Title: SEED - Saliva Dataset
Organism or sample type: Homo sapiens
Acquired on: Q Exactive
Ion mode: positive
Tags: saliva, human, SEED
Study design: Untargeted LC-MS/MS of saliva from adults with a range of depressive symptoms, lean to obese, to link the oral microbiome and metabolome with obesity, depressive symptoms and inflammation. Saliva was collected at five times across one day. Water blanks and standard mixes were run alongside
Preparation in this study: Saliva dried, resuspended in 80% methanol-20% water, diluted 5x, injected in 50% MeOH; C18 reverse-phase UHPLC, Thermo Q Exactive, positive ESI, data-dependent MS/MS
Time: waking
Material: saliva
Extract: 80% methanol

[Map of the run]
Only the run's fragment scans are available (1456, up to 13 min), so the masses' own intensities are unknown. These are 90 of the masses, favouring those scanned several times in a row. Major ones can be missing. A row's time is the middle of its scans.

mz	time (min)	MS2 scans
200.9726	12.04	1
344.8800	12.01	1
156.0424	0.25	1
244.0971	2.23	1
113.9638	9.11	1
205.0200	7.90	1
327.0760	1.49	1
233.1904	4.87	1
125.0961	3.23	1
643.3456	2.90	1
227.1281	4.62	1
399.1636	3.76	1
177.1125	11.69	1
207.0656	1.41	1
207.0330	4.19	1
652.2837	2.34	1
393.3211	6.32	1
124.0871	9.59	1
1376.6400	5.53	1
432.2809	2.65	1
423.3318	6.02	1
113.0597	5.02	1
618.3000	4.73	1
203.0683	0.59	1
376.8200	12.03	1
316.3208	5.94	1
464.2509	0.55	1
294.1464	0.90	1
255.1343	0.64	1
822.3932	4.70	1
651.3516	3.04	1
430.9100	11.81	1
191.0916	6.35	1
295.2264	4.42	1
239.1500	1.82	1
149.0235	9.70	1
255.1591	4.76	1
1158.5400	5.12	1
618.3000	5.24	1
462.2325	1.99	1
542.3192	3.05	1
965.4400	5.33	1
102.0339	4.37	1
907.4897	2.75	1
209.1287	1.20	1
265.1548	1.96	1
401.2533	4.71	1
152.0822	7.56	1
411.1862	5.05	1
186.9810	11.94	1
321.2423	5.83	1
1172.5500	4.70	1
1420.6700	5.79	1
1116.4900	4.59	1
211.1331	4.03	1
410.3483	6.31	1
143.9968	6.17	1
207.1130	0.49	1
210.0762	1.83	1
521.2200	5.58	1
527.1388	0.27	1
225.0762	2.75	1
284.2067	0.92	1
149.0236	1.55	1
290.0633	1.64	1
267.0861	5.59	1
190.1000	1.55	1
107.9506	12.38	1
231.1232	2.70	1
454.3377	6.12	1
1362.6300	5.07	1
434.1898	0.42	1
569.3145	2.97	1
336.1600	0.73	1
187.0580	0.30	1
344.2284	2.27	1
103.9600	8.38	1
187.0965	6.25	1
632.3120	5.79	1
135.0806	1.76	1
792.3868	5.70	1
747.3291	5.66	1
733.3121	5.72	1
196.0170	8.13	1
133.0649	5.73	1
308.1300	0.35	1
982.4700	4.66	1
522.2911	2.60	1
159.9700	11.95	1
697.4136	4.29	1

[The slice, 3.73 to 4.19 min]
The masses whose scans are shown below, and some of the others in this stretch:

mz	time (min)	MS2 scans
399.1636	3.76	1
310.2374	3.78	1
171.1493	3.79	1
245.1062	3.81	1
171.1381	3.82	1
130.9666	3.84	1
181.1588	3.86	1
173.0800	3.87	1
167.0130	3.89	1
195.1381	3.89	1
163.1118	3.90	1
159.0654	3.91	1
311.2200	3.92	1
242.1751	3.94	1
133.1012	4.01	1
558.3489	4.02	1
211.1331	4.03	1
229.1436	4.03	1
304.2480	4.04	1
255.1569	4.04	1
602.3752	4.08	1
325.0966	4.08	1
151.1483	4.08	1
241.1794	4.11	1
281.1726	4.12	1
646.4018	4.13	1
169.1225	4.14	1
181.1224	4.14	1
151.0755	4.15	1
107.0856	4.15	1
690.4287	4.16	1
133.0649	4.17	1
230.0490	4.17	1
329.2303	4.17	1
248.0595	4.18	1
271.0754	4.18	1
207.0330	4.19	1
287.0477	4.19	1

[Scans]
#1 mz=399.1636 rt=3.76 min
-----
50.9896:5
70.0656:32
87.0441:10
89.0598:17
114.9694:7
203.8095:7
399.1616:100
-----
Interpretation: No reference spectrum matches. Formula: undetermined. Low-mass fragments fit 89.0598 C4H9O2+, 87.0441 C4H7O2+, 70.0656 C4H8N+. Commonly read as 89.0598 (polyethylene glycol unit), 70.0656 (proline immonium), though other structures fit.

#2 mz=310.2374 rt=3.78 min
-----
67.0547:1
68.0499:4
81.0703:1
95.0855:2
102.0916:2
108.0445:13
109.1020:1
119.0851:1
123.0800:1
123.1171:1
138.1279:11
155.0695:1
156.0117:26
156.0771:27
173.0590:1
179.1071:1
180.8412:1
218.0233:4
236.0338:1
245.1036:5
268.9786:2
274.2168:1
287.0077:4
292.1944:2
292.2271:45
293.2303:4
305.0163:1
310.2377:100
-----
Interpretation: The ion is C18H32NO3+. A better scan would help confirm this.
Peaks: 310.2377 = precursor | 292.2271 = C18H30NO2+ loss of H2O | 138.1279 = C9H16N+ | 108.0445 = C6H6NO+ | 102.0916 = C5H12NO+ | 68.0499 = C4H6N+

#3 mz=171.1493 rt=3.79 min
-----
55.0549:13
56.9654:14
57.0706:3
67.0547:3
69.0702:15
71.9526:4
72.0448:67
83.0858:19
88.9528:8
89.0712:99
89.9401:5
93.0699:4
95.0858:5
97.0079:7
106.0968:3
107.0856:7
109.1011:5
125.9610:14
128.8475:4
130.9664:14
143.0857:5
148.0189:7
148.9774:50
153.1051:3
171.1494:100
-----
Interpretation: C9H19N2O+; most likely C9H18N2O as [M+H]+. No structure assigned.
Structure candidates for C9H18N2O [M+H]+, most likely first: 3-Cyclohexyl-1,1-dimethylurea, CN(C)C(=O)NC1CCCCC1: 0.48 | something else: 0.52
Peaks: 171.1494 = precursor | 109.1011 = C8H13+ loss of CH6N2O | 107.0856 = C8H11+ | 95.0858 = C7H11+ loss of C2H8N2O | 93.0699 = C7H9+ | 89.0712 = C3H9N2O+ loss of C6H10 | 83.0858 = C6H11+ loss of C3H8N2O | 72.0448 = C3H6NO+ loss of C6H13N | 69.0702 = C5H9+ | 55.0549 = C4H7+

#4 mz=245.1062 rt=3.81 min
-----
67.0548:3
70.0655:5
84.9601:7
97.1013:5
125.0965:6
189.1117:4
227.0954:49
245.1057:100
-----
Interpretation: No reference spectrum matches. Formula: undetermined. Precursor loses H2O to 227.0954. Low-mass fragments fit 125.0965 C8H13O+, 97.1013 C7H13+, 70.0655 C4H8N+, 67.0548 C5H7+.

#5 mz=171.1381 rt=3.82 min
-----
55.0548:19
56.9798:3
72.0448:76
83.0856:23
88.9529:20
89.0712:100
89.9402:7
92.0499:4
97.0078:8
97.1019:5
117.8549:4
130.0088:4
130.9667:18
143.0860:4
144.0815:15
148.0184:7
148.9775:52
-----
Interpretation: The ion is C10H19O2+. A better scan would help confirm this. Some main peaks are unassigned, so the spectrum may be mixed.

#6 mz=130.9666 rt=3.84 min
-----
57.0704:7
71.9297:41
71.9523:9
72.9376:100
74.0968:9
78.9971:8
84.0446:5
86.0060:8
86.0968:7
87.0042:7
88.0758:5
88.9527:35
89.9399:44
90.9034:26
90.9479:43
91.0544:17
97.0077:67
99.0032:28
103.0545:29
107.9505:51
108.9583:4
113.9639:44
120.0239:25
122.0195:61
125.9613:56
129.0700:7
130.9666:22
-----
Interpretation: Reads as iron adduct ion (FeC2H5NO2+).

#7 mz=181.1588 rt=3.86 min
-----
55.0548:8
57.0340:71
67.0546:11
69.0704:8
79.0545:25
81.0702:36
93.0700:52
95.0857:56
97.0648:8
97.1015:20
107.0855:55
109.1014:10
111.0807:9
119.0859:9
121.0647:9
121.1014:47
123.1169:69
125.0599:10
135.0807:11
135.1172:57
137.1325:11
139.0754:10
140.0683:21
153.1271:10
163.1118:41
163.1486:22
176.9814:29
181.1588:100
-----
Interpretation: The ion is C12H21O+. A better scan would help confirm this.
Peaks: 181.1588 = precursor | 163.1486 = C12H19+ loss of H2O | 153.1271 = C10H17O+ loss of C2H4 | 137.1325 = C10H17+ loss of C2H4O | 135.1172 = C10H15+ loss of C2H6O | 123.1169 = C9H15+ loss of C3H6O | 121.1014 = C9H13+ loss of C3H8O | 119.0859 = C9H11+ | 111.0807 = C7H11O+ loss of C5H10 | 109.1014 = C8H13+ loss of C4H8O | 107.0855 = C8H11+ loss of C4H10O | 97.1015 = C7H13+ loss of C5H8O | 97.0648 = C6H9O+ loss of C6H12 | 95.0857 = C7H11+ loss of C5H10O | 93.0700 = C7H9+ loss of C5H12O | 81.0702 = C6H9+ | 79.0545 = C6H7+ | 69.0704 = C5H9+ | 67.0546 = C5H7+ | 57.0340 = C3H5O+ | 55.0548 = C4H7+

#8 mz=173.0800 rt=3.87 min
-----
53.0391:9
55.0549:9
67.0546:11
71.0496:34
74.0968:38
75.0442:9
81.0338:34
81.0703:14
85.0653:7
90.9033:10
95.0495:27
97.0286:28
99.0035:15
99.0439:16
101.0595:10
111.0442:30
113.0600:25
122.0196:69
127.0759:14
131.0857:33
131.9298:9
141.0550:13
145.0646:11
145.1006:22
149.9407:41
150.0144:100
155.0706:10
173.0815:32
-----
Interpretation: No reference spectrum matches. Formula: undetermined. Precursor loses CH4O to 141.0550, C2H4O2 to 113.0600. Low-mass fragments fit 155.0706 C8H11O3+, 141.0550 C7H9O3+, 127.0759 C7H11O2+, 113.0600 C6H9O2+, 111.0442 C6H7O2+, 101.0595 C5H9O2+, 99.0439 C5H7O2+, 97.0286 C5H5O2+, 95.0495 C6H7O+, 85.0653 C5H9O+, 81.0703 C6H9+, 81.0338 C5H5O+, 75.0442 C3H7O2+, 71.0496 C4H7O+, 67.0546 C5H7+, 55.0549 C4H7+, 53.0391 C4H5+.

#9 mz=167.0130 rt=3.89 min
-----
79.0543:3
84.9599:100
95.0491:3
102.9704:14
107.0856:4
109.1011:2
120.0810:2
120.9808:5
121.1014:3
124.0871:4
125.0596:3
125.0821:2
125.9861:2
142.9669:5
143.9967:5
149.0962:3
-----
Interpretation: Reads as calcium adduct ion (CaC5H7N2O2+).

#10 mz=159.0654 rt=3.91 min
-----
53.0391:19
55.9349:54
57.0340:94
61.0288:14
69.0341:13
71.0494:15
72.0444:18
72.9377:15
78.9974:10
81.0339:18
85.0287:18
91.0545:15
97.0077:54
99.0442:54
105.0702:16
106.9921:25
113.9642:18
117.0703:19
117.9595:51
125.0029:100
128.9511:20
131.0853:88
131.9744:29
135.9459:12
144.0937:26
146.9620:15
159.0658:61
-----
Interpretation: Ion formula probably C7H11O4+.

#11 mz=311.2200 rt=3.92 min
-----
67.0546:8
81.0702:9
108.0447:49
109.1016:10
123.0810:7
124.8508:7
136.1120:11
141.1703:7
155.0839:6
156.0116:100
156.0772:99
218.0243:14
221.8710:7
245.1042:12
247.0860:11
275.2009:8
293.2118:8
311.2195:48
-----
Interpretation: Ion formula probably C16H32NaO4+. Another ion of the same compound would help confirm this.

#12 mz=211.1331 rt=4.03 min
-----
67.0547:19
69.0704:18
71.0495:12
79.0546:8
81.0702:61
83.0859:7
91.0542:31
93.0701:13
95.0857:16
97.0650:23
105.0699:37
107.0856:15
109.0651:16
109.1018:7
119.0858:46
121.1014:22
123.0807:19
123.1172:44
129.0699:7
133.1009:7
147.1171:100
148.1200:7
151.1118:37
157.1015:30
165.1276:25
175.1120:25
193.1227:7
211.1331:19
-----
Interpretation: A weak lead: FA 12:2;O2, C12H20O4, [M+H-H2O]+.
Peaks: 211.1331 = precursor | 193.1227 = C12H17O2+ loss of H2O | 175.1120 = C12H15O+ loss of 2 H2O | 165.1276 = C11H17O+ loss of CH2O2 | 157.1015 = C12H13+ loss of 3 H2O | 151.1118 = C10H15O+ loss of C2H4O2 | 147.1171 = C11H15+ loss of CH2O2 + H2O | 133.1009 = C10H13+ loss of C2H6O3 | 129.0699 = C10H9+ | 123.1172 = C9H15+ loss of C3H4O3 | 123.0807 = C8H11O+ loss of C4H8O2 | 121.1014 = C9H13+ loss of C3H6O3 | 119.0858 = C9H11+ loss of C3H8O3 | 109.1018 = C8H13+ | 109.0651 = C7H9O+ | 107.0856 = C8H11+ | 105.0699 = C8H9+ | 97.0650 = C6H9O+ | 95.0857 = C7H11+ | 93.0701 = C7H9+ | 91.0542 = C7H7+ | 83.0859 = C6H11+ | 81.0702 = C6H9+ | 79.0546 = C6H7+ | 71.0495 = C4H7O+ | 69.0704 = C5H9+ | 67.0547 = C5H7+

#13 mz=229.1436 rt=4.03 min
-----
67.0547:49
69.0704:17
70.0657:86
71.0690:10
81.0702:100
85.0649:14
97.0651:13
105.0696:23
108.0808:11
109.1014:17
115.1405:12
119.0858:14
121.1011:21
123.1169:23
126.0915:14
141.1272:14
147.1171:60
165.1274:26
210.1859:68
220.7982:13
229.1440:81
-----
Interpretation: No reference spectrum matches. Formula: undetermined. Precursor loses CH2O2 + H2O to 165.1274. Low-mass fragments fit 165.1274 C11H17O+, 123.1169 C9H15+, 121.1011 C9H13+, 109.1014 C8H13+, 108.0808 C7H10N+, 97.0651 C6H9O+, 85.0649 C5H9O+, 81.0702 C6H9+, 70.0657 C4H8N+, 69.0704 C5H9+, 67.0547 C5H7+. Commonly read as 70.0657 (proline immonium), though other structures fit.

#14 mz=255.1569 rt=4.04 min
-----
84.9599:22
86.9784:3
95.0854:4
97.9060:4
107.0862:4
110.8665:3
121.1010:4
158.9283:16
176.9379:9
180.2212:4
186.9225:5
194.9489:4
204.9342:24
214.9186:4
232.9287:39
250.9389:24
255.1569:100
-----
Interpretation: Likely inorganic or metal-containing ion.

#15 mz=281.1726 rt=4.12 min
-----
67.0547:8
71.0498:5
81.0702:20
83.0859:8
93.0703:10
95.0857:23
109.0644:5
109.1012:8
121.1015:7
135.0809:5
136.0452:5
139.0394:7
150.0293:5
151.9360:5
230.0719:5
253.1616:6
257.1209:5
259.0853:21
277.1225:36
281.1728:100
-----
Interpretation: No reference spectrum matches. Formula: undetermined. Low-mass fragments fit 109.1012 C8H13+, 95.0857 C7H11+, 83.0859 C6H11+, 81.0702 C6H9+, 71.0498 C4H7O+, 67.0547 C5H7+.

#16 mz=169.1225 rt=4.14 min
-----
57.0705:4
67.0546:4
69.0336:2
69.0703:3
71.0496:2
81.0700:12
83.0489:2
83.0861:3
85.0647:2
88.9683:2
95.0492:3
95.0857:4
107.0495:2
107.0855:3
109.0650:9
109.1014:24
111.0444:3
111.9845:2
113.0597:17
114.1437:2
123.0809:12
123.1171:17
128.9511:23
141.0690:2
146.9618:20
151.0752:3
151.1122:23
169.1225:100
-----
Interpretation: C10H17O2+; most likely C10H16O2 as [M+H]+. No structure assigned.
Peaks: 169.1225 = precursor | 151.1122 = C10H15O+ loss of H2O | 123.1171 = C9H15+ loss of CH2O2 | 123.0809 = C8H11O+ loss of C2H6O | 113.0597 = C6H9O2+ loss of C4H8 | 111.0444 = C6H7O2+ loss of C4H10 | 109.1014 = C8H13+ loss of C2H4O2 | 109.0650 = C7H9O+ loss of C3H8O | 107.0855 = C8H11+ loss of C2H6O2 | 107.0495 = C7H7O+ | 95.0857 = C7H11+ loss of C3H6O2 | 95.0492 = C6H7O+ loss of C4H10O | 85.0647 = C5H9O+ loss of C5H8O | 83.0861 = C6H11+ loss of C4H6O2 | 83.0489 = C5H7O+ loss of C5H10O | 81.0700 = C6H9+ loss of C4H8O2 | 71.0496 = C4H7O+ loss of C6H10O | 69.0703 = C5H9+ | 69.0336 = C4H5O+ | 67.0546 = C5H7+ | 57.0705 = C4H9+

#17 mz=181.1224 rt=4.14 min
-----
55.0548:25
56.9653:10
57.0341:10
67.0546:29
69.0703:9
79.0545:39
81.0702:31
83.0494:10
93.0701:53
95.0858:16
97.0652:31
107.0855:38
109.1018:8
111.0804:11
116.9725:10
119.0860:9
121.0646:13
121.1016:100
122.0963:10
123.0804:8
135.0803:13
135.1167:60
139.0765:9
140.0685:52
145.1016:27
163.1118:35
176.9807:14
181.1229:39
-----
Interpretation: C11H17O2+; most likely C11H16O2 as [M+H]+. No structure assigned.
Peaks: 181.1229 = precursor | 163.1118 = C11H15O+ loss of H2O | 145.1016 = C11H13+ loss of 2 H2O | 139.0765 = C8H11O2+ loss of C3H6 | 135.1167 = C10H15+ loss of CH2O2 | 135.0803 = C9H11O+ loss of C2H6O | 123.0804 = C8H11O+ loss of C3H6O | 121.1016 = C9H13+ loss of C2H4O2 | 121.0646 = C8H9O+ loss of C3H8O | 119.0860 = C9H11+ loss of C2H6O2 | 111.0804 = C7H11O+ loss of C4H6O | 109.1018 = C8H13+ loss of C3H4O2 | 107.0855 = C8H11+ loss of C3H6O2 | 97.0652 = C6H9O+ loss of C5H8O | 95.0858 = C7H11+ loss of C4H6O2 | 93.0701 = C7H9+ loss of C4H8O2 | 83.0494 = C5H7O+ loss of C6H10O | 81.0702 = C6H9+ | 79.0545 = C6H7+ | 69.0703 = C5H9+ | 67.0546 = C5H7+ | 57.0341 = C3H5O+ | 55.0548 = C4H7+

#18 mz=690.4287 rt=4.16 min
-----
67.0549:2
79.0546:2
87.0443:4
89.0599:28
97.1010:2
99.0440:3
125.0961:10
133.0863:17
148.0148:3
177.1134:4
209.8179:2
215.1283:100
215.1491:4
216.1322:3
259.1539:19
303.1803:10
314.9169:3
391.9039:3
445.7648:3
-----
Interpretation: C31H64NO15+; most likely C31H60O15 as [M+NH4]+. No structure assigned.
Structure candidates for C31H60O15 [M+NH4]+, most likely first: O=C(O)CCCCCCCC(=O)OCCOCCOCCOCCOCCOCCOCCOCCOCCOCCOCCO (in silico): 0.20 | something else: 0.80
Peaks: 303.1803 = C15H27O6+ | 259.1539 = C13H23O5+ | 215.1283 = C11H19O4+ | 133.0863 = C6H13O3+ | 125.0961 = C8H13O+ | 89.0599 = C4H9O2+

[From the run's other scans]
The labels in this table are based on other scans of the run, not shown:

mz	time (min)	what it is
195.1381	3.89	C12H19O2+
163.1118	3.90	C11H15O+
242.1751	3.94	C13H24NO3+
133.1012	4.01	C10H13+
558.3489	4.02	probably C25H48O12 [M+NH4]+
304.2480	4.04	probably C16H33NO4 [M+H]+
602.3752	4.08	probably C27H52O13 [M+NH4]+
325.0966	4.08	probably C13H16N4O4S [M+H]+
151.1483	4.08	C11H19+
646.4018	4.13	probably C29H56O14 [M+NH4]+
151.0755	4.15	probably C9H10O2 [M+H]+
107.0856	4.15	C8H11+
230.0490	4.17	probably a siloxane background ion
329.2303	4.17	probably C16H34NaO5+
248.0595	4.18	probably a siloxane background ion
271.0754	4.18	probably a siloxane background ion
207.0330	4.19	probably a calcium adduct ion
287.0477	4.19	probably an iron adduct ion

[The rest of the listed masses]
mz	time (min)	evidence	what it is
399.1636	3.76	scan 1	unknown
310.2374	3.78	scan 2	probably C18H32NO3+
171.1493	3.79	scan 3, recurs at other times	probably C9H18N2O [M+H]+ (perhaps background, or a peak's tail)
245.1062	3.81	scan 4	unknown
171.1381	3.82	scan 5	probably C10H19O2+ (the spectrum may be mixed)
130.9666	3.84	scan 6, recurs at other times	probably an iron adduct ion (perhaps background, or a peak's tail)
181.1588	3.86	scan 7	probably C12H21O+
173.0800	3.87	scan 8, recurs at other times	unknown (perhaps background, or a peak's tail)
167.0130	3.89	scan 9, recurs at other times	probably a calcium adduct ion (perhaps background, or a peak's tail)
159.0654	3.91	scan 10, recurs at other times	tentatively C7H11O4+ (perhaps background, or a peak's tail)
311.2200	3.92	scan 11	tentatively C16H32NaO4+
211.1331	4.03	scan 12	tentatively FA 12:2;O2, C12H20O4 [M+H-H2O]+
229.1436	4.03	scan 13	unknown
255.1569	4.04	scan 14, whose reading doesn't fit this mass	unknown
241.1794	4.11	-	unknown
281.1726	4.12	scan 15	unknown
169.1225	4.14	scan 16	probably C10H16O2 [M+H]+
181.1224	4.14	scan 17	probably C11H16O2 [M+H]+
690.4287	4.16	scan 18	probably C31H60O15 [M+NH4]+
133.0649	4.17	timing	probably [M+H-H2O]+ of the molecule that gives 151.0755 (C9H10O2)

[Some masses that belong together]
- At 4.15 min, 2 masses probably come from one molecule, C9H10O2: 151.0755 [M+H]+ and 133.0649 [M+H-H2O]+.